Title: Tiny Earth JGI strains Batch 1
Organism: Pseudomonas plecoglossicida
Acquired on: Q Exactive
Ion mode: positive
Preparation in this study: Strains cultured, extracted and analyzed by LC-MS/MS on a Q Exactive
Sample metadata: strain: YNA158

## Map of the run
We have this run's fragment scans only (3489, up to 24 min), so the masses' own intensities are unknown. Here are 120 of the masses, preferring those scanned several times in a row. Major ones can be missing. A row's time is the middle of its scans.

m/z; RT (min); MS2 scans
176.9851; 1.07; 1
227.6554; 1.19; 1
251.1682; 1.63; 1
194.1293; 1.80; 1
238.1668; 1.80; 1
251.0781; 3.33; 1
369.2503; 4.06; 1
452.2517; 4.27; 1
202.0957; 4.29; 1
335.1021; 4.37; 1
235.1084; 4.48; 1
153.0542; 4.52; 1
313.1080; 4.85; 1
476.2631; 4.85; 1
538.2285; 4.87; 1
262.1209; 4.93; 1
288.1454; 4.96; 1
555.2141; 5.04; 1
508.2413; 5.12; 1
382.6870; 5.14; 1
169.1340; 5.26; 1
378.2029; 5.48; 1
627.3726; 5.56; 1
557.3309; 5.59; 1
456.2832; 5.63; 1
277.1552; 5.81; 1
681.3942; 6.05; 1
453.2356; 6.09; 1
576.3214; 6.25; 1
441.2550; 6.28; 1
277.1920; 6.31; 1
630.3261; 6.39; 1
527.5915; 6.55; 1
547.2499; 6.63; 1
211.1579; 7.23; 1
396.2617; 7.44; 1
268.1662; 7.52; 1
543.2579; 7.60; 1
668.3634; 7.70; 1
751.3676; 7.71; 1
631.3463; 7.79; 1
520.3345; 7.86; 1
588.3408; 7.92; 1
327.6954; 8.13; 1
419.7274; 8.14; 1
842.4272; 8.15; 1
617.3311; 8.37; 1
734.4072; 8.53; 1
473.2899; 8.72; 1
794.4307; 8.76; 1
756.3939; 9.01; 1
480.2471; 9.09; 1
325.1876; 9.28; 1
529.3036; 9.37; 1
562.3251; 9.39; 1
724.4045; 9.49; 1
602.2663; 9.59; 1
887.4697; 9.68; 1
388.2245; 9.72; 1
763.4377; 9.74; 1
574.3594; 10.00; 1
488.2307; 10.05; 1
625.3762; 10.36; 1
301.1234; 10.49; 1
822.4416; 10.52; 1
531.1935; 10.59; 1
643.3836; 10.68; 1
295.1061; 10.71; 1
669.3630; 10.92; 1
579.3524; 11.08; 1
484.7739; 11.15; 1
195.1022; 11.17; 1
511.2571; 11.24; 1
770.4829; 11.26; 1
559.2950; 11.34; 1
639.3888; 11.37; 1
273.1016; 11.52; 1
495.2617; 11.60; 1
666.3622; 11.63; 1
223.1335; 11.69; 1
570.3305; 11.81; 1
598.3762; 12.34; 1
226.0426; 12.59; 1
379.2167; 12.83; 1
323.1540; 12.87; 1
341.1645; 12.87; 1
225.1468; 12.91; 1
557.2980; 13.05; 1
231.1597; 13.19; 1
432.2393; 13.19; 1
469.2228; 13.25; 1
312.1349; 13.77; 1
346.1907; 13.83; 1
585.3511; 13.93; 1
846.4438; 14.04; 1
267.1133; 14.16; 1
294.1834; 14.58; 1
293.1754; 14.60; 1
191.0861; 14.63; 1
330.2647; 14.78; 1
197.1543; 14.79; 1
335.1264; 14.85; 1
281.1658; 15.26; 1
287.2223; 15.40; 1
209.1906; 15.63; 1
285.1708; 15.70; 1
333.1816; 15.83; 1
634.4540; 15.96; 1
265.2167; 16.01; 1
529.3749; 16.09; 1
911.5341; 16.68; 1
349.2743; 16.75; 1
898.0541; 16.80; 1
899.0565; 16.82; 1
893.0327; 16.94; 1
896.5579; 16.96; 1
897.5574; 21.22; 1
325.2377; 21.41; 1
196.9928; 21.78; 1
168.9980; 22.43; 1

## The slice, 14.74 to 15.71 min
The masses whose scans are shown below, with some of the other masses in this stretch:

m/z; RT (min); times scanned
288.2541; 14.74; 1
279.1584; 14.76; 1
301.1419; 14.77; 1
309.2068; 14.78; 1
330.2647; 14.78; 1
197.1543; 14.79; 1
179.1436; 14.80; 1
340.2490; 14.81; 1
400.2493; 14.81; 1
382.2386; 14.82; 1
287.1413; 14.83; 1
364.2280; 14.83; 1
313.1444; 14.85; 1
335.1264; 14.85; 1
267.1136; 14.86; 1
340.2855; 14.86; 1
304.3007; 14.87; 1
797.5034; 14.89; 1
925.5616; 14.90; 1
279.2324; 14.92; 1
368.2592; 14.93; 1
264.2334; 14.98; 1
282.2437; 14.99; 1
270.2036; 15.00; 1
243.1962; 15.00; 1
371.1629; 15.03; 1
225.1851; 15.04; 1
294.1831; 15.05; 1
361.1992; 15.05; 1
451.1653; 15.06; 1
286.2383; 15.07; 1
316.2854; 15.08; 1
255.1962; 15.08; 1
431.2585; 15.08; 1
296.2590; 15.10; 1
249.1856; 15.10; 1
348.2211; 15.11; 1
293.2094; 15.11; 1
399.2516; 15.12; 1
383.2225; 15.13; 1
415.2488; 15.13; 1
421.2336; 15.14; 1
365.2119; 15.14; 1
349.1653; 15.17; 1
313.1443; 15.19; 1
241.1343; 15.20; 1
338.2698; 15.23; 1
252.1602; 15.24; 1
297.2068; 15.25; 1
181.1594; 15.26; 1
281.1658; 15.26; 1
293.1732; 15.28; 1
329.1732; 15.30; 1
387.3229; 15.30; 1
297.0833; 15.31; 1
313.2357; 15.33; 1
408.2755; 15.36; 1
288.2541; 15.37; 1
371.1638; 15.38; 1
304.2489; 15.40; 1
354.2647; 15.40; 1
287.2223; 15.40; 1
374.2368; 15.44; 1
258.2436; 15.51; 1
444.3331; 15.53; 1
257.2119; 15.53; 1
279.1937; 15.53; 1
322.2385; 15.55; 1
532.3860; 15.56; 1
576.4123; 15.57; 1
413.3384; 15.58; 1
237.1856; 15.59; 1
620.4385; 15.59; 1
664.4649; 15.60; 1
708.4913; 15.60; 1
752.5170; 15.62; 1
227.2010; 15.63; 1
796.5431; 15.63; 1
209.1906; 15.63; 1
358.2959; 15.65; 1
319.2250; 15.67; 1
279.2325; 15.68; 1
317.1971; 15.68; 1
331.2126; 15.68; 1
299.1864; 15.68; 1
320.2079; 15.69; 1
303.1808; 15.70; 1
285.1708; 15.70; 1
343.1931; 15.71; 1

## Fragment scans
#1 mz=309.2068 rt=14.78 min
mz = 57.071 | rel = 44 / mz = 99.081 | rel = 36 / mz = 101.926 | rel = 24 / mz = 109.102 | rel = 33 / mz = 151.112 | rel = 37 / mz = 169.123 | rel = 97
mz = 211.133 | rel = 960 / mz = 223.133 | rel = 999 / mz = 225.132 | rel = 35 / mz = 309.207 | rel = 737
Likely formula C18H28O4 ([M+H]+, ion C18H29O4+). (p = 0.79).
Peak assignments: 309.207: C18H29O4+ (precursor) | 223.133: C13H19O3+ loss of C5H10O | 211.133: C12H19O3+ loss of C6H10O | 169.123: C10H17O2+ | 57.071: C4H9+

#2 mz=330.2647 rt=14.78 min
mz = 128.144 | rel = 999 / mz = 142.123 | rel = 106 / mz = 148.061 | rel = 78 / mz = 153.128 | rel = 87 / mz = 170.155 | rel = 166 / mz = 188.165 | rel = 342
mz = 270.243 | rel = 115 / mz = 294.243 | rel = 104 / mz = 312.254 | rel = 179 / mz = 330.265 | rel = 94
Likely formula C18H35NO4 ([M+H]+, ion C18H36NO4+). (p = 0.98).
Peak assignments: 330.265: C18H36NO4+ (precursor) | 312.254: C18H34NO3+ loss of H2O | 294.243: C18H32NO2+ loss of 2 H2O | 270.243: C16H32NO2+ loss of C2H4O2 | 188.165: C10H22NO2+ | 170.155: C10H20NO+ | 153.128: C10H17O+ | 148.061: C5H10NO4+ | 142.123: C8H16NO+ | 128.144: C8H18N+

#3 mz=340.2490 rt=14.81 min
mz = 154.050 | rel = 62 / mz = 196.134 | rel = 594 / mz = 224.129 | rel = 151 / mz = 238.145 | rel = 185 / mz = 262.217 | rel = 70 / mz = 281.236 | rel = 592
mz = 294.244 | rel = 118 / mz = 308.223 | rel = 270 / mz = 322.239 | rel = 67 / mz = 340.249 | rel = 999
Likely formula C19H33NO4 ([M+H]+, ion C19H34NO4+). (p = 0.92).
Peak assignments: 340.249: C19H34NO4+ (precursor) | 322.239: C19H32NO3+ loss of H2O | 308.223: C18H30NO3+ loss of CH4O | 294.244: C18H32NO2+ loss of CH2O2 | 262.217: C17H28NO+ loss of C2H6O3 | 238.145: C13H20NO3+ | 224.129: C12H18NO3+ | 196.134: C11H18NO2+ | 154.050: C7H8NO3+

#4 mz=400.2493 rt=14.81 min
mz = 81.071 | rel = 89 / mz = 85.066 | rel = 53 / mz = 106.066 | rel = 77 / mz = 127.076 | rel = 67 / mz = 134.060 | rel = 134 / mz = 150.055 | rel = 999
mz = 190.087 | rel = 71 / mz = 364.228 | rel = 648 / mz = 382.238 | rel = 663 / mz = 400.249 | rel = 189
Likely formula C24H33NO4 ([M+H]+, ion C24H34NO4+). (p = 0.86).
Peak assignments: 400.249: C24H34NO4+ (precursor) | 382.238: C24H32NO3+ loss of H2O | 364.228: C24H30NO2+ loss of 2 H2O | 190.087: C11H12NO2+ | 150.055: C8H8NO2+ | 134.060: C8H8NO+ | 127.076: C7H11O2+ | 106.066: C7H8N+ | 85.066: C5H9O+ | 81.071: C6H9+
Possible structures for C24H33NO4 [M+H]+ (probability): CC(=CCCC(C)=CCc1cc(C(=O)O)ccc1N)CCC=C(C)CCC(=O)O (in silico): 0.17 | none of these: 0.83

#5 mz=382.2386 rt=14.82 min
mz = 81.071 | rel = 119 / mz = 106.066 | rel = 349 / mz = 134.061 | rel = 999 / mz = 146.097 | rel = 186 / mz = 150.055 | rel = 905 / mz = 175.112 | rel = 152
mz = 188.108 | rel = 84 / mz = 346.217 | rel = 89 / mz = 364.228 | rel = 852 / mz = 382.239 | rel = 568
Elutes with scan 4, and the two masses fit one molecule, C24H33NO4, as [M+H]+ there and [M+H-H2O]+ here. The ion is then C24H32NO3+.
Peak assignments: 382.239: C24H32NO3+ (precursor) | 364.228: C24H30NO2+ loss of H2O | 346.217: C24H28NO+ loss of 2 H2O | 188.108: C12H14NO+ | 175.112: C12H15O+ | 150.055: C8H8NO2+ | 146.097: C10H12N+ | 134.061: C8H8NO+ | 106.066: C7H8N+ | 81.071: C6H9+

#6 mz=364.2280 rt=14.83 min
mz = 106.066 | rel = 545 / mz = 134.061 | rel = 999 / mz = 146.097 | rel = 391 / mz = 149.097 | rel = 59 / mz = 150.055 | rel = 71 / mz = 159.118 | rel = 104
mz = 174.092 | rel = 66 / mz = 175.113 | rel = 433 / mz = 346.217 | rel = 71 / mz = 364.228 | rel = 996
Elutes with scan 4, and together they fit one molecule, C24H33NO4, as [M+H]+ there and [M+H-2H2O]+ here. The ion is then C24H30NO2+.
Peak assignments: 364.228: C24H30NO2+ (precursor) | 346.217: C24H28NO+ loss of H2O | 175.113: C12H15O+ | 174.092: C11H12NO+ | 159.118: C12H15+ | 150.055: C8H8NO2+ | 149.097: C10H13O+ | 146.097: C10H12N+ | 134.061: C8H8NO+ | 106.066: C7H8N+

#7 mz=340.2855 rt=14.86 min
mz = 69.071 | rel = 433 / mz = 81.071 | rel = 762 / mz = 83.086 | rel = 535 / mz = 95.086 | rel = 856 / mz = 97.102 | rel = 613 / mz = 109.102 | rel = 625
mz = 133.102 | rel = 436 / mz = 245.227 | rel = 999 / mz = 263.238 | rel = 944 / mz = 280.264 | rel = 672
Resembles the [M+CH3CN+H]+ spectrum of Neodihydroprotolichesterinic acid (CC1C(=O)OC(CCCCCCCCCC(C)(C)C)C1C(=O)O, m/z 368.2795); the precursor differs by -CO. Ion C20H38NO3+, neutral C18H34O3. The link is tentative.
Peak assignments: 263.238: C18H31O+ loss of C2H7NO2 | 245.227: C18H29+ | 133.102: C10H13+ | 109.102: C8H13+ | 97.102: C7H13+ | 95.086: C7H11+ | 83.086: C6H11+ | 81.071: C6H9+ | 69.071: C5H9+

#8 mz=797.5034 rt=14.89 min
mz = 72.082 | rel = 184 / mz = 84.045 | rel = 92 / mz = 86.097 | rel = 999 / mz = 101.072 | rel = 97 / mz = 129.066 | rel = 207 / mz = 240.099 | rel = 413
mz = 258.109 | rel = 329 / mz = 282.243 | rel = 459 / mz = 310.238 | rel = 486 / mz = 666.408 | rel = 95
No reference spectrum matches. No confident formula. Fragments with one fitting formula: 129.066 C5H9N2O2+, 101.072 C4H9N2O+, 86.097 C5H12N+, 84.045 C4H6NO+.

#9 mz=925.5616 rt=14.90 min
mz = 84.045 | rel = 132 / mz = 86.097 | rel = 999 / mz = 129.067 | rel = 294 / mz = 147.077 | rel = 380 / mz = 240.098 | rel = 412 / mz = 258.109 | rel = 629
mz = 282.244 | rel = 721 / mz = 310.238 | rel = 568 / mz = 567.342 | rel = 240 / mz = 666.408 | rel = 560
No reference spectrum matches. No confident formula. Fragments with one fitting formula: 147.077 C5H11N2O3+, 129.067 C5H9N2O2+, 86.097 C5H12N+, 84.045 C4H6NO+.

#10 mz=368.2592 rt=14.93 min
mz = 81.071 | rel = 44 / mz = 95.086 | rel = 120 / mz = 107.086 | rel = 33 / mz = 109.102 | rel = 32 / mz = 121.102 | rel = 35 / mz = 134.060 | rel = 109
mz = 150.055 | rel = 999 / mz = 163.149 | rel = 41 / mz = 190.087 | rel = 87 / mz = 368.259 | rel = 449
The ion is C24H34NO2+. (p = 1.00).
Peak assignments: 368.259: C24H34NO2+ (precursor) | 190.087: C11H12NO2+ | 163.149: C12H19+ | 150.055: C8H8NO2+ | 134.060: C8H8NO+ | 95.086: C7H11+ | 81.071: C6H9+

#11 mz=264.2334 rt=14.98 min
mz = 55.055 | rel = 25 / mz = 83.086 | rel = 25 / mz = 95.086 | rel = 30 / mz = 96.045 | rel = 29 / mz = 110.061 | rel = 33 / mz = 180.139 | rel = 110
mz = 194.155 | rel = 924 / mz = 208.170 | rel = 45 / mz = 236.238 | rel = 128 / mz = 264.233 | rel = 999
Likely formula C17H29NO ([M+H]+, ion C17H30NO+). (p = 0.73).
Peak assignments: 264.233: C17H30NO+ (precursor) | 236.238: C16H30N+ loss of CO | 208.170: C13H22NO+ loss of C4H8 | 194.155: C12H20NO+ loss of C5H10 | 180.139: C11H18NO+ loss of C6H12

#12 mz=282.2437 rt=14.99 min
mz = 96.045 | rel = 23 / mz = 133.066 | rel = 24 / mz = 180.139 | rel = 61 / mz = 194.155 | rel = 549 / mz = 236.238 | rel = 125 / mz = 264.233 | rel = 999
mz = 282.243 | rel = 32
The ion is C17H32NO2+. (p = 0.99).
Peak assignments: 282.243: C17H32NO2+ (precursor) | 264.233: C17H30NO+ loss of H2O | 236.238: C16H30N+ loss of CH2O2 | 194.155: C12H20NO+ loss of C5H12O | 180.139: C11H18NO+

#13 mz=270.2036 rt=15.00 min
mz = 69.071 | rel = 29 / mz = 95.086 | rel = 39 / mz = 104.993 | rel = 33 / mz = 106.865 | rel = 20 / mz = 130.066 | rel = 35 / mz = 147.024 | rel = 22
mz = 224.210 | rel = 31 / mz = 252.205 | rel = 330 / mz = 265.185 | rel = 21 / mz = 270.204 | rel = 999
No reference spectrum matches. No confident formula.

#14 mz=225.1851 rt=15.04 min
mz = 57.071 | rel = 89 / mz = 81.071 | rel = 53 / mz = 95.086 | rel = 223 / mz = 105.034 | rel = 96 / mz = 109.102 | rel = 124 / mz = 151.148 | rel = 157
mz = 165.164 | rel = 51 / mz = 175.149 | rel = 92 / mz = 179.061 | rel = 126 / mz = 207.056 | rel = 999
Ion formula probably C14H25O2+.

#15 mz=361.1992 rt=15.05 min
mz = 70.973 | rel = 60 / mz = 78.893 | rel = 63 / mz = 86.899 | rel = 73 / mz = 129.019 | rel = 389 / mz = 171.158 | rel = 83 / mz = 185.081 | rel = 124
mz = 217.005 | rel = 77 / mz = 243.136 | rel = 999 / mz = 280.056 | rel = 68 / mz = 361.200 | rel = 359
The ion is C19H30NaO5+. This ion alone may not settle the call. (p = 0.91).
Peak assignments: 361.200: C19H30NaO5+ (precursor) | 243.136: C14H20NaO2+ | 185.081: C9H13O4+ | 129.019: C5H5O4+

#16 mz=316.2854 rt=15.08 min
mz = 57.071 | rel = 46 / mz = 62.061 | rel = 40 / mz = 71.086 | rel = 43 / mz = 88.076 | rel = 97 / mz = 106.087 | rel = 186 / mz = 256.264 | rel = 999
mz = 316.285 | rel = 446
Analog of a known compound (CCCCCCCCCCCCCCNC(CO)C(=O)O); mass difference +14.0157, +CH2. Ion C18H38NO3+, neutral C18H37NO3. Treat the relationship as a lead only.
Peak assignments: 316.285: C18H38NO3+ (precursor) | 256.264: C16H34NO+ loss of C2H4O2 | 88.076: C4H10NO+ | 71.086: C5H11+ | 57.071: C4H9+

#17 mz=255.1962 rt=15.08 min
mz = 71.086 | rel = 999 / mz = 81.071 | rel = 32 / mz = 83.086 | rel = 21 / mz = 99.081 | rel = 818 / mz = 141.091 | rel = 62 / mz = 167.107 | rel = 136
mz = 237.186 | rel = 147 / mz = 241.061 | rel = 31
Tentatively pentadecane-6,8,10-trione, CCCCCC(=O)CC(=O)CC(=O)CCCCC (C15H26O3, [M+H]+). (p = 0.58).
Peak assignments: 237.186: C15H25O2+ loss of H2O | 167.107: C10H15O2+ loss of C5H12O | 141.091: C8H13O2+ | 99.081: C6H11O+ | 71.086: C5H11+
Possible structures (probability): pentadecane-6,8,10-trione, CCCCCC(=O)CC(=O)CC(=O)CCCCC as [M+H]+: 0.58 | 2-hexanoyloxypropyl hexanoate, CCCCCC(=O)OCC(C)OC(=O)CCCCC as [M+H-H2O]+: 0.05 | none of these: 0.37

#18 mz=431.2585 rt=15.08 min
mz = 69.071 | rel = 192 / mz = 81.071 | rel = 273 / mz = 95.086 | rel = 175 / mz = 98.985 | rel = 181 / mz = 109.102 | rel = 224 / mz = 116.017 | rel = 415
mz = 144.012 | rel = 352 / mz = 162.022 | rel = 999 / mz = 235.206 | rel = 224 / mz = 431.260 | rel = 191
Likely formula C21H38N2O5S ([M+H]+, ion C21H39N2O5S+). (p = 0.71).
Peak assignments: 431.260: C21H39N2O5S+ (precursor) | 235.206: C16H27O+ | 162.022: C5H8NO3S+ | 144.012: C5H6NO2S+ | 116.017: C4H6NOS+ | 109.102: C8H13+ | 95.086: C7H11+ | 81.071: C6H9+ | 69.071: C5H9+

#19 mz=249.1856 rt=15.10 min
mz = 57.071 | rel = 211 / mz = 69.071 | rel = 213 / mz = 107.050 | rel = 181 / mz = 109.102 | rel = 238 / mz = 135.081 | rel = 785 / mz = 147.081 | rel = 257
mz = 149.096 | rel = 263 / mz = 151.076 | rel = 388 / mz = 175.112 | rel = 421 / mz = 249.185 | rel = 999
The ion is C16H25O2+. (p = 1.00).
Peak assignments: 249.185: C16H25O2+ (precursor) | 175.112: C12H15O+ loss of C4H10O | 151.076: C9H11O2+ loss of C7H14 | 149.096: C10H13O+ | 147.081: C10H11O+ | 135.081: C9H11O+ | 109.102: C8H13+ | 107.050: C7H7O+ | 69.071: C5H9+ | 57.071: C4H9+

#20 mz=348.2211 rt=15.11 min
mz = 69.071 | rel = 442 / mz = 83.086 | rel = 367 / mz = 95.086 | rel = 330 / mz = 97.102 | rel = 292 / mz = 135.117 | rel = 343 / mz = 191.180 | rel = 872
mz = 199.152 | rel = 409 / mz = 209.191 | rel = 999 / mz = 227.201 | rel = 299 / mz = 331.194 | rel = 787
The ion is C17H34NO4S+. (p = 0.99).
Peak assignments: 331.194: C17H31O4S+ loss of NH3 | 227.201: C14H27O2+ | 209.191: C14H25O+ | 199.152: C12H23S+ | 191.180: C14H23+ | 135.117: C10H15+ | 97.102: C7H13+ | 95.086: C7H11+ | 83.086: C6H11+ | 69.071: C5H9+

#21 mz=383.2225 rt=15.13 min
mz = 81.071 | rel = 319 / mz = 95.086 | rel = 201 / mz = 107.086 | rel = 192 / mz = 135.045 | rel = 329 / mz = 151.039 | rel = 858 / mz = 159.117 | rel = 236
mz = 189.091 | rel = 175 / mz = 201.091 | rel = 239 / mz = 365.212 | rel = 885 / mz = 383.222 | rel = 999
The ion is C24H31O4+. (p = 1.00).
Peak assignments: 383.222: C24H31O4+ (precursor) | 365.212: C24H29O3+ loss of H2O | 201.091: C13H13O2+ | 189.091: C12H13O2+ | 159.117: C12H15+ | 151.039: C8H7O3+ | 135.045: C8H7O2+ | 107.086: C8H11+ | 95.086: C7H11+ | 81.071: C6H9+

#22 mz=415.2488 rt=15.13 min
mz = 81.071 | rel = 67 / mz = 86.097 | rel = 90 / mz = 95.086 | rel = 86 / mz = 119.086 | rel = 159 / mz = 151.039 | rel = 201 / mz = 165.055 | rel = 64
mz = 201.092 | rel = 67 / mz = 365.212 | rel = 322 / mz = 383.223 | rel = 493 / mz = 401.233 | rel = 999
The ion is C25H35O5+. (p = 1.00).
Peak assignments: 401.233: C24H33O5+ loss of CH2 | 383.223: C24H31O4+ loss of CH4O | 365.212: C24H29O3+ | 201.092: C13H13O2+ | 165.055: C9H9O3+ | 151.039: C8H7O3+ | 119.086: C9H11+ | 95.086: C7H11+ | 81.071: C6H9+

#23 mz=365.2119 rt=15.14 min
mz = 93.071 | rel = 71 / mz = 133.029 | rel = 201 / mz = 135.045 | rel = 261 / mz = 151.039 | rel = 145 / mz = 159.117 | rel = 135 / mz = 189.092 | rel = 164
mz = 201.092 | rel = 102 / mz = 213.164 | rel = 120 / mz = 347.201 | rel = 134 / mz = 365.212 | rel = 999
The ion is C24H29O3+. (p = 0.98).
Peak assignments: 365.212: C24H29O3+ (precursor) | 347.201: C24H27O2+ loss of H2O | 213.164: C16H21+ | 201.092: C13H13O2+ | 189.092: C12H13O2+ | 159.117: C12H15+ | 151.039: C8H7O3+ | 135.045: C8H7O2+ | 133.029: C8H5O2+ | 93.071: C7H9+

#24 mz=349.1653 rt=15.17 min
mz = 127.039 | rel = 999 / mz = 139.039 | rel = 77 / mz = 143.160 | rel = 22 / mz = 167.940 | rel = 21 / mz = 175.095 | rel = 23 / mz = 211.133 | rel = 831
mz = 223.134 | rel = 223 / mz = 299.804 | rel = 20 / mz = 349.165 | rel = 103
Ion formula probably C19H25O6+. (p = 0.87).
Peak assignments: 349.165: C19H25O6+ (precursor) | 223.134: C13H19O3+ | 211.133: C12H19O3+ | 139.039: C7H7O3+ | 127.039: C6H7O3+
Possible structures for C19H24O6 [M+H]+ (probability): CCCCCCC(c1c(O)cc(C)oc1=O)c1c(O)cc(C)oc1=O: 0.20 | 4-[7-(2,3,4-trihydroxyphenyl)heptyl]benzene-1,2,3-triol, Oc1ccc(CCCCCCCc2ccc(O)c(O)c2O)c(O)c1O: 0.08 | none of these: 0.72

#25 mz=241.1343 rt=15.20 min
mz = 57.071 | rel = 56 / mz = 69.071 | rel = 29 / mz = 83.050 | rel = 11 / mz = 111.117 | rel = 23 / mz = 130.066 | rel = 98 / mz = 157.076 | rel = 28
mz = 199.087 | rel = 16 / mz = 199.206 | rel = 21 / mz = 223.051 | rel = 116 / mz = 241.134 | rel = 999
Ion formula probably C15H17N2O+. (p = 0.66).
Peak assignments: 241.134: C15H17N2O+ (precursor) | 199.087: C12H11N2O+ loss of C3H6 | 157.076: C10H9N2+ loss of C5H8O | 130.066: C9H8N+ | 83.050: C5H7O+ | 69.071: C5H9+ | 57.071: C4H9+
Possible structures for C15H16N2O [M+H]+ (probability): 1-(3-methylbutanoyl)-2H-quinoline-2-carbonitrile, CC(C)CC(=O)N1c2ccccc2C=CC1C#N: 0.06 | Labradorin 1, CC(C)Cc1ncc(-c2c[nH]c3ccccc23)o1: 0.06 | 2-[(2S)-butan-2-yl]-5-(1H-indol-3-yl)-1,3-oxazole, CCC(C)c1ncc(-c2c[nH]c3ccccc23)o1: 0.03 | none of these: 0.85

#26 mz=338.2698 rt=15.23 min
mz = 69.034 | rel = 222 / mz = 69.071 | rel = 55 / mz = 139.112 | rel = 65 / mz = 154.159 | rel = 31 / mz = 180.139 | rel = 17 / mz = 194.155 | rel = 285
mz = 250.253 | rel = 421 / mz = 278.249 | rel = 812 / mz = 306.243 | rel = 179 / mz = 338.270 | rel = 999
Likely formula C20H35NO3 ([M+H]+, ion C20H36NO3+). (p = 0.92).
Peak assignments: 338.270: C20H36NO3+ (precursor) | 306.243: C19H32NO2+ loss of CH4O | 278.249: C18H32NO+ loss of C2H4O2 | 250.253: C17H32N+ loss of C3H4O3 | 194.155: C12H20NO+ | 139.112: C9H15O+ | 69.071: C5H9+ | 69.034: C4H5O+

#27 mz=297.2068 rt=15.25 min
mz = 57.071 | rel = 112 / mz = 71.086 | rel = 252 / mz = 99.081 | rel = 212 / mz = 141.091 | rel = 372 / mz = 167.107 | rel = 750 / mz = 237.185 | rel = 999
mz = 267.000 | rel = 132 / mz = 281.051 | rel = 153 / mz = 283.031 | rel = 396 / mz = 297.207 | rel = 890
Ion formula probably C17H29O4+. (p = 0.58).
Peak assignments: 297.207: C17H29O4+ (precursor) | 237.185: C15H25O2+ loss of C2H4O2 | 167.107: C10H15O2+ | 141.091: C8H13O2+ | 99.081: C6H11O+ | 71.086: C5H11+ | 57.071: C4H9+

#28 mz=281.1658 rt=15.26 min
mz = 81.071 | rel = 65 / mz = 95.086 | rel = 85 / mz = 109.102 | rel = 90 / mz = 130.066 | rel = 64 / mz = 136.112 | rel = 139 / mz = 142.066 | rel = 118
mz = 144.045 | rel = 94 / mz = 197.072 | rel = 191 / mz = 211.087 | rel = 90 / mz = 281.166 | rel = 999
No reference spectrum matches. Candidate ion formulas, none certain: C18H21N2O+, score 0.62. Top candidate: [M+H]+ of C18H20N2O. Under C18H21N2O+: assigned ions: 211.087 C13H11N2O+, 197.072 C12H9N2O+, 144.045 C9H6NO+, 142.066 C10H8N+, 136.112 C9H14N+, 130.066 C9H8N+, 109.102 C8H13+, 95.086 C7H11+, 81.071 C6H9+.

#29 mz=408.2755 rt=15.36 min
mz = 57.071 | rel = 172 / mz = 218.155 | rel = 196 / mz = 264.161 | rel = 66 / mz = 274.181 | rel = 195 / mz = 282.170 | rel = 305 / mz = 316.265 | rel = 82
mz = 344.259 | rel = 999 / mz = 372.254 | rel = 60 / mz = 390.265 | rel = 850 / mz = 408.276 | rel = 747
Likely formula C23H37NO5 ([M+H]+, ion C23H38NO5+). (p = 0.96).
Peak assignments: 408.276: C23H38NO5+ (precursor) | 390.265: C23H36NO4+ loss of H2O | 372.254: C23H34NO3+ loss of 2 H2O | 344.259: C22H34NO2+ loss of CH2O2 + H2O | 316.265: C21H34NO+ loss of C2H4O4 | 282.170: C15H24NO4+ | 274.181: C17H24NO2+ | 264.161: C15H22NO3+ | 218.155: C14H20NO+ | 57.071: C4H9+

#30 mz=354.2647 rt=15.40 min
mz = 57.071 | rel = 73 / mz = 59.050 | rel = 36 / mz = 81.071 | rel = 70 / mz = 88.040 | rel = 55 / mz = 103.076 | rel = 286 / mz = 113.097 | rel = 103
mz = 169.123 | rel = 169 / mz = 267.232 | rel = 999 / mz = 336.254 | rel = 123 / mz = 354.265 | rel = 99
Likely formula C20H35NO4 ([M+H]+, ion C20H36NO4+). (p = 0.84).
Peak assignments: 354.265: C20H36NO4+ (precursor) | 336.254: C20H34NO3+ loss of H2O | 267.232: C17H31O2+ loss of C3H5NO2 | 169.123: C10H17O2+ | 113.097: C7H13O+ | 103.076: C5H11O2+ | 88.040: C3H6NO2+ | 81.071: C6H9+ | 57.071: C4H9+

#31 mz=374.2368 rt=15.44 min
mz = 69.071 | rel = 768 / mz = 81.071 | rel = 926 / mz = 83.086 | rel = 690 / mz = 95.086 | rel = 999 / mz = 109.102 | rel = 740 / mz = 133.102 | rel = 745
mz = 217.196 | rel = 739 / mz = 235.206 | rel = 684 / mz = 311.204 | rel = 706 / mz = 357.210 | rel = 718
The ion is C19H36NO4S+. (p = 0.97).
Peak assignments: 357.210: C19H33O4S+ loss of NH3 | 235.206: C16H27O+ | 217.196: C16H25+ | 133.102: C10H13+ | 109.102: C8H13+ | 95.086: C7H11+ | 83.086: C6H11+ | 81.071: C6H9+ | 69.071: C5H9+

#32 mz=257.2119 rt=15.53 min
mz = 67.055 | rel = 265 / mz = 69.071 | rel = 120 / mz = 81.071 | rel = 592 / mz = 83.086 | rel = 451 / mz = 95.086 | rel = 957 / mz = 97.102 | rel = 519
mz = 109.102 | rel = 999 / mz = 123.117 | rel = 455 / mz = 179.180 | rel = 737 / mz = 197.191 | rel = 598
Likely formula C15H28O3 ([M+H]+, ion C15H29O3+). (p = 0.92).
Peak assignments: 197.191: C13H25O+ loss of C2H4O2 | 179.180: C13H23+ loss of C2H6O3 | 123.117: C9H15+ | 109.102: C8H13+ | 97.102: C7H13+ | 95.086: C7H11+ | 83.086: C6H11+ | 81.071: C6H9+ | 69.071: C5H9+ | 67.055: C5H7+
Possible structures for C15H28O3 [M+H]+ (probability): methyl 12-oxotetradecanoate, CCC(=O)CCCCCCCCCCC(=O)OC: 0.14 | none of these: 0.86

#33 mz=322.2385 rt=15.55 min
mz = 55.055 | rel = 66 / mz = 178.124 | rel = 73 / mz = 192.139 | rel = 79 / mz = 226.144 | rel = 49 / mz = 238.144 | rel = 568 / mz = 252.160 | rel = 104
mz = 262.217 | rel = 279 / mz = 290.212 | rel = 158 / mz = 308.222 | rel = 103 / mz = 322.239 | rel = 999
The ion is C19H32NO3+. (p = 0.98).
Peak assignments: 322.239: C19H32NO3+ (precursor) | 308.222: C18H30NO3+ loss of CH2 | 290.212: C18H28NO2+ loss of CH4O | 262.217: C17H28NO+ loss of C2H4O2 | 252.160: C14H22NO3+ loss of C5H10 | 238.144: C13H20NO3+ loss of C6H12 | 226.144: C12H20NO3+ loss of C7H12 | 192.139: C12H18NO+ | 178.124: C11H16NO+ | 55.055: C4H7+

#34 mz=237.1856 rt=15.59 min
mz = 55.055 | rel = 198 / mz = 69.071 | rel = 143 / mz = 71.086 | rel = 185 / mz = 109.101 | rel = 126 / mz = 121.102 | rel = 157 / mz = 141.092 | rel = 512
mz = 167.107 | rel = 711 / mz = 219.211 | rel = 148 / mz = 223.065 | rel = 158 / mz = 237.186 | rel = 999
The ion is C15H25O2+. (p = 0.99).
Peak assignments: 237.186: C15H25O2+ (precursor) | 167.107: C10H15O2+ loss of C5H10 | 141.092: C8H13O2+ loss of C7H12 | 121.102: C9H13+ | 109.101: C8H13+ | 71.086: C5H11+ | 69.071: C5H9+ | 55.055: C4H7+

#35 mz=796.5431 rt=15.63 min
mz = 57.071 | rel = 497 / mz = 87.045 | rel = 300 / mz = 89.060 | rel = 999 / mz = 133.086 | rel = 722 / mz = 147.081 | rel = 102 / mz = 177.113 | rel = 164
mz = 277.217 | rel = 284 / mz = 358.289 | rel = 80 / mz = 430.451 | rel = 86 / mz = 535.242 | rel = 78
Likely formula C40H74O14 ([M+NH4]+, ion C40H78NO14+). (p = 0.86).
Peak assignments: 277.217: C18H29O2+ | 177.113: C8H17O4+ | 147.081: C10H11O+ | 133.086: C6H13O3+ | 89.060: C4H9O2+ | 87.045: C4H7O2+ | 57.071: C4H9+
Possible structures for C40H74O14 [M+NH4]+ (probability): Triton X-100.13, CC(C)(C)CC(C)(C)c1ccc(OCCOCCOCCOCCOCCOCCOCCOCCOCCOCCOCCOCCOCCO)cc1: 0.49 | CCCCCCCCc1ccc(OCCOCCOCCOCCOCCOCCOCCOCCOCCOCCOCCOCCOCCO)cc1: 0.20 | none of these: 0.31

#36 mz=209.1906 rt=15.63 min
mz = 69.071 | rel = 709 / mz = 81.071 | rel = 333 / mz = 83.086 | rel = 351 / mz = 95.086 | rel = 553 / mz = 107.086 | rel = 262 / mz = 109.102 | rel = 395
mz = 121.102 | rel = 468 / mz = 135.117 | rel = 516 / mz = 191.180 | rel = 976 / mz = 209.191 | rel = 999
The ion is C14H25O+. (p = 1.00). Class: Fatty Acyls.
Peak assignments: 209.191: C14H25O+ (precursor) | 191.180: C14H23+ loss of H2O | 135.117: C10H15+ loss of C4H10O | 121.102: C9H13+ loss of C5H12O | 109.102: C8H13+ | 107.086: C8H11+ | 95.086: C7H11+ | 83.086: C6H11+ | 81.071: C6H9+ | 69.071: C5H9+

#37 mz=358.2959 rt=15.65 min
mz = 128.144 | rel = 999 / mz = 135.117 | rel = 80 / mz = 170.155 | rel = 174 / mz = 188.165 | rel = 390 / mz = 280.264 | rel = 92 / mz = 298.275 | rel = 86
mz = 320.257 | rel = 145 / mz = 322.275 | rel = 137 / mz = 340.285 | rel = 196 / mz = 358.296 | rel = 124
The ion is C20H40NO4+. (p = 0.98).
Peak assignments: 358.296: C20H40NO4+ (precursor) | 340.285: C20H38NO3+ loss of H2O | 322.275: C20H36NO2+ loss of 2 H2O | 298.275: C18H36NO2+ loss of C2H4O2 | 280.264: C18H34NO+ loss of C2H6O3 | 188.165: C10H22NO2+ | 170.155: C10H20NO+ | 135.117: C10H15+ | 128.144: C8H18N+

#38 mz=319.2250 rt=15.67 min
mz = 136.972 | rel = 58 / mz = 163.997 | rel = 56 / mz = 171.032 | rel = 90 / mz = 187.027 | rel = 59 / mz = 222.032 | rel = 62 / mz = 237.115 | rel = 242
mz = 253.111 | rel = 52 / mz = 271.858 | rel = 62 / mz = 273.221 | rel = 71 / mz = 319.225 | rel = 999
The ion is C18H32NaO3+. This ion alone may not settle the call.

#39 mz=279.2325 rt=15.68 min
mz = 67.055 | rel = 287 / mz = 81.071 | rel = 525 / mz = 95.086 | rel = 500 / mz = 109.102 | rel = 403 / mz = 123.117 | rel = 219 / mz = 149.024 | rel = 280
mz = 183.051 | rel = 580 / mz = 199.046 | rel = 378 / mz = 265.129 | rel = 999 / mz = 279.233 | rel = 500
Likely formula C18H30O2 ([M+H]+, ion C18H31O2+).

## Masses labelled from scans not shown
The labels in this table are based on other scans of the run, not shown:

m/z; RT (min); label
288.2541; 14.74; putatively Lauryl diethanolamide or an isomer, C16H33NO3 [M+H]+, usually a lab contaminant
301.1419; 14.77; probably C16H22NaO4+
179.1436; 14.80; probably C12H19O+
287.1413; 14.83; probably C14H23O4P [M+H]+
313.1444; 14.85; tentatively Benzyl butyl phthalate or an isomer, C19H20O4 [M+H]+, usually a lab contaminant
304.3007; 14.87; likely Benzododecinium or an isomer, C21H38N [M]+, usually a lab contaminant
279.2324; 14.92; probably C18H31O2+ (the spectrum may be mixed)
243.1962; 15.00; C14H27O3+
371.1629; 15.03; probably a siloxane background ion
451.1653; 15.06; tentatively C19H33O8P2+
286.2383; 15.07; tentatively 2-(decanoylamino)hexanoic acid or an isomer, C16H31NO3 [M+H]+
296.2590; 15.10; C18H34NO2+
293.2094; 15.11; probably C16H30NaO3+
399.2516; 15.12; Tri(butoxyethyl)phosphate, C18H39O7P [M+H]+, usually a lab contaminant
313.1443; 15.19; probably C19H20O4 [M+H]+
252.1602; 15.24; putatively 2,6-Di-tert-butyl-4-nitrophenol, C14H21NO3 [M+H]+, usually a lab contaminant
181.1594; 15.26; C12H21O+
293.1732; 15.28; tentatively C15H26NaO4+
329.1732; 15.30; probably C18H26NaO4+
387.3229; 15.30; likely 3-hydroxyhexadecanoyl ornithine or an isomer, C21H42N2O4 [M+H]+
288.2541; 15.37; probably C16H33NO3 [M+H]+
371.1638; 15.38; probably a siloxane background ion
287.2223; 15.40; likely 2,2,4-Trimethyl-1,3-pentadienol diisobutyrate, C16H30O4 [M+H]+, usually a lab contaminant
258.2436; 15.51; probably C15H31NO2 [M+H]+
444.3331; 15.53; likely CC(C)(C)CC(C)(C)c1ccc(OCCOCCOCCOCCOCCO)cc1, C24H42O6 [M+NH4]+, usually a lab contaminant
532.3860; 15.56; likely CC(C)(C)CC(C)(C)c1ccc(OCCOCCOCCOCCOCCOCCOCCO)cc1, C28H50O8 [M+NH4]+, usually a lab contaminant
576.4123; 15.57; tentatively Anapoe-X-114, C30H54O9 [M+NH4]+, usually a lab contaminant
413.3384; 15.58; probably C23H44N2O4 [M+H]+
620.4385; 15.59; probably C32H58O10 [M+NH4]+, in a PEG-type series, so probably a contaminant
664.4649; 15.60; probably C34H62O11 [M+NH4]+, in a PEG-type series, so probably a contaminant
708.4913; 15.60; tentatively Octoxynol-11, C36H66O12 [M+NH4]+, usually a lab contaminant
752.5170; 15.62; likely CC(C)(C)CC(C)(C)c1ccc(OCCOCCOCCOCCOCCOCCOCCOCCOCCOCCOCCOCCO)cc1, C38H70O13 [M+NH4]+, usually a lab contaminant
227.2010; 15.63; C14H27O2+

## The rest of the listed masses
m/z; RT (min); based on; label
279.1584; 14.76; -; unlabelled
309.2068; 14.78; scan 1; probably C18H28O4 [M+H]+
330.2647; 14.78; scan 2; probably C18H35NO4 [M+H]+
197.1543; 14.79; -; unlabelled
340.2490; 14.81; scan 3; probably C19H33NO4 [M+H]+
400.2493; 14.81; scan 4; probably C24H33NO4 [M+H]+
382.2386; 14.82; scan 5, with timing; probably [M+H-H2O]+ of the molecule that gives 400.2493 (C24H33NO4)
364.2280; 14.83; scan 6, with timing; probably [M+H-2H2O]+ of the molecule that gives 400.2493 (C24H33NO4)
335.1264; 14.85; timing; probably [M+Na]+ of the molecule that gives 313.1444 (tentatively Benzyl butyl phthalate or an isomer), usually a lab contaminant
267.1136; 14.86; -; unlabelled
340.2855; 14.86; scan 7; probably C18H34O3 [M+CH3CN+H]+
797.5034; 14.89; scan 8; unlabelled
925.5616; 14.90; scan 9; unlabelled
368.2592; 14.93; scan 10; C24H34NO2+
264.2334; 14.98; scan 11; probably C17H29NO [M+H]+
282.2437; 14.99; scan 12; C17H32NO2+
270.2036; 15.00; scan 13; unlabelled
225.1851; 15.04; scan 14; tentatively C14H25O2+
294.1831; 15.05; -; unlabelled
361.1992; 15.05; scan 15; probably C19H30NaO5+
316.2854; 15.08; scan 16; C18H38NO3+
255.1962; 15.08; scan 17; tentatively pentadecane-6,8,10-trione, C15H26O3 [M+H]+
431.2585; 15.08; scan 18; probably C21H38N2O5S [M+H]+
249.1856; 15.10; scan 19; C16H25O2+
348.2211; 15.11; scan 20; C17H34NO4S+
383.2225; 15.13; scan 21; C24H31O4+
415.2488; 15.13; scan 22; C25H35O5+
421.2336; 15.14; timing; probably [M+Na]+ of the molecule that gives 399.2516 (Tri(butoxyethyl)phosphate), usually a lab contaminant
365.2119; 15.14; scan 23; C24H29O3+
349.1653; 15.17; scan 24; tentatively C19H25O6+
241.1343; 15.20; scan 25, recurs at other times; tentatively C15H17N2O+ (perhaps background, or a peak's tail)
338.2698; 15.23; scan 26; probably C20H35NO3 [M+H]+
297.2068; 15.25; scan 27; tentatively C17H29O4+
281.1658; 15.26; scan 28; unlabelled
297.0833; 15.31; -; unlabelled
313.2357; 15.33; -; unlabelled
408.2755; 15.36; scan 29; probably C23H37NO5 [M+H]+
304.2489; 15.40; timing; probably [M+NH4]+ of the molecule that gives 287.2223 (C16H30O4), usually a lab contaminant
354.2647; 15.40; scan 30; probably C20H35NO4 [M+H]+
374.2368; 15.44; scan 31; C19H36NO4S+
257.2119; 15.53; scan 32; probably C15H28O3 [M+H]+
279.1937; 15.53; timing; probably [M+Na]+ of the molecule that gives 257.2119 (C15H28O3)
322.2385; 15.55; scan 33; C19H32NO3+
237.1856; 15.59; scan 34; C15H25O2+
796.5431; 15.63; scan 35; probably C40H74O14 [M+NH4]+, in a PEG-type series, so probably a contaminant
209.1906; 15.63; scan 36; C14H25O+
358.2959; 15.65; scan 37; C20H40NO4+
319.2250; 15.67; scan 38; probably C18H32NaO3+
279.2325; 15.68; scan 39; probably C18H30O2 [M+H]+
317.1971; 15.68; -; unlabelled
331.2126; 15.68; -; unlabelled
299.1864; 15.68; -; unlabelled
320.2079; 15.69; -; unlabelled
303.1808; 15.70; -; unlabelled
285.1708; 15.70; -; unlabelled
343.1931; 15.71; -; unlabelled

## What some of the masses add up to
- At 14.81 min, 3 masses probably come from one molecule, C24H33NO4: 400.2493 [M+H]+, 382.2386 [M+H-H2O]+ and 364.2280 [M+H-2H2O]+.
- At 14.85 min, 2 masses probably come from one molecule, tentatively Benzyl butyl phthalate or an isomer (C19H20O4), usually a lab contaminant: 313.1444 [M+H]+ and 335.1264 [M+Na]+.
- At 15.12 min, 2 masses probably come from one molecule, Tri(butoxyethyl)phosphate (C18H39O7P), usually a lab contaminant: 399.2516 [M+H]+ and 421.2336 [M+Na]+.
- At 15.40 min, 2 masses probably come from one molecule, likely 2,2,4-Trimethyl-1,3-pentadienol diisobutyrate (C16H30O4), usually a lab contaminant: 287.2223 [M+H]+ and 304.2489 [M+NH4]+.
- At 15.53 min, 2 masses probably come from one molecule, C15H28O3: 257.2119 [M+H]+ and 279.1937 [M+Na]+.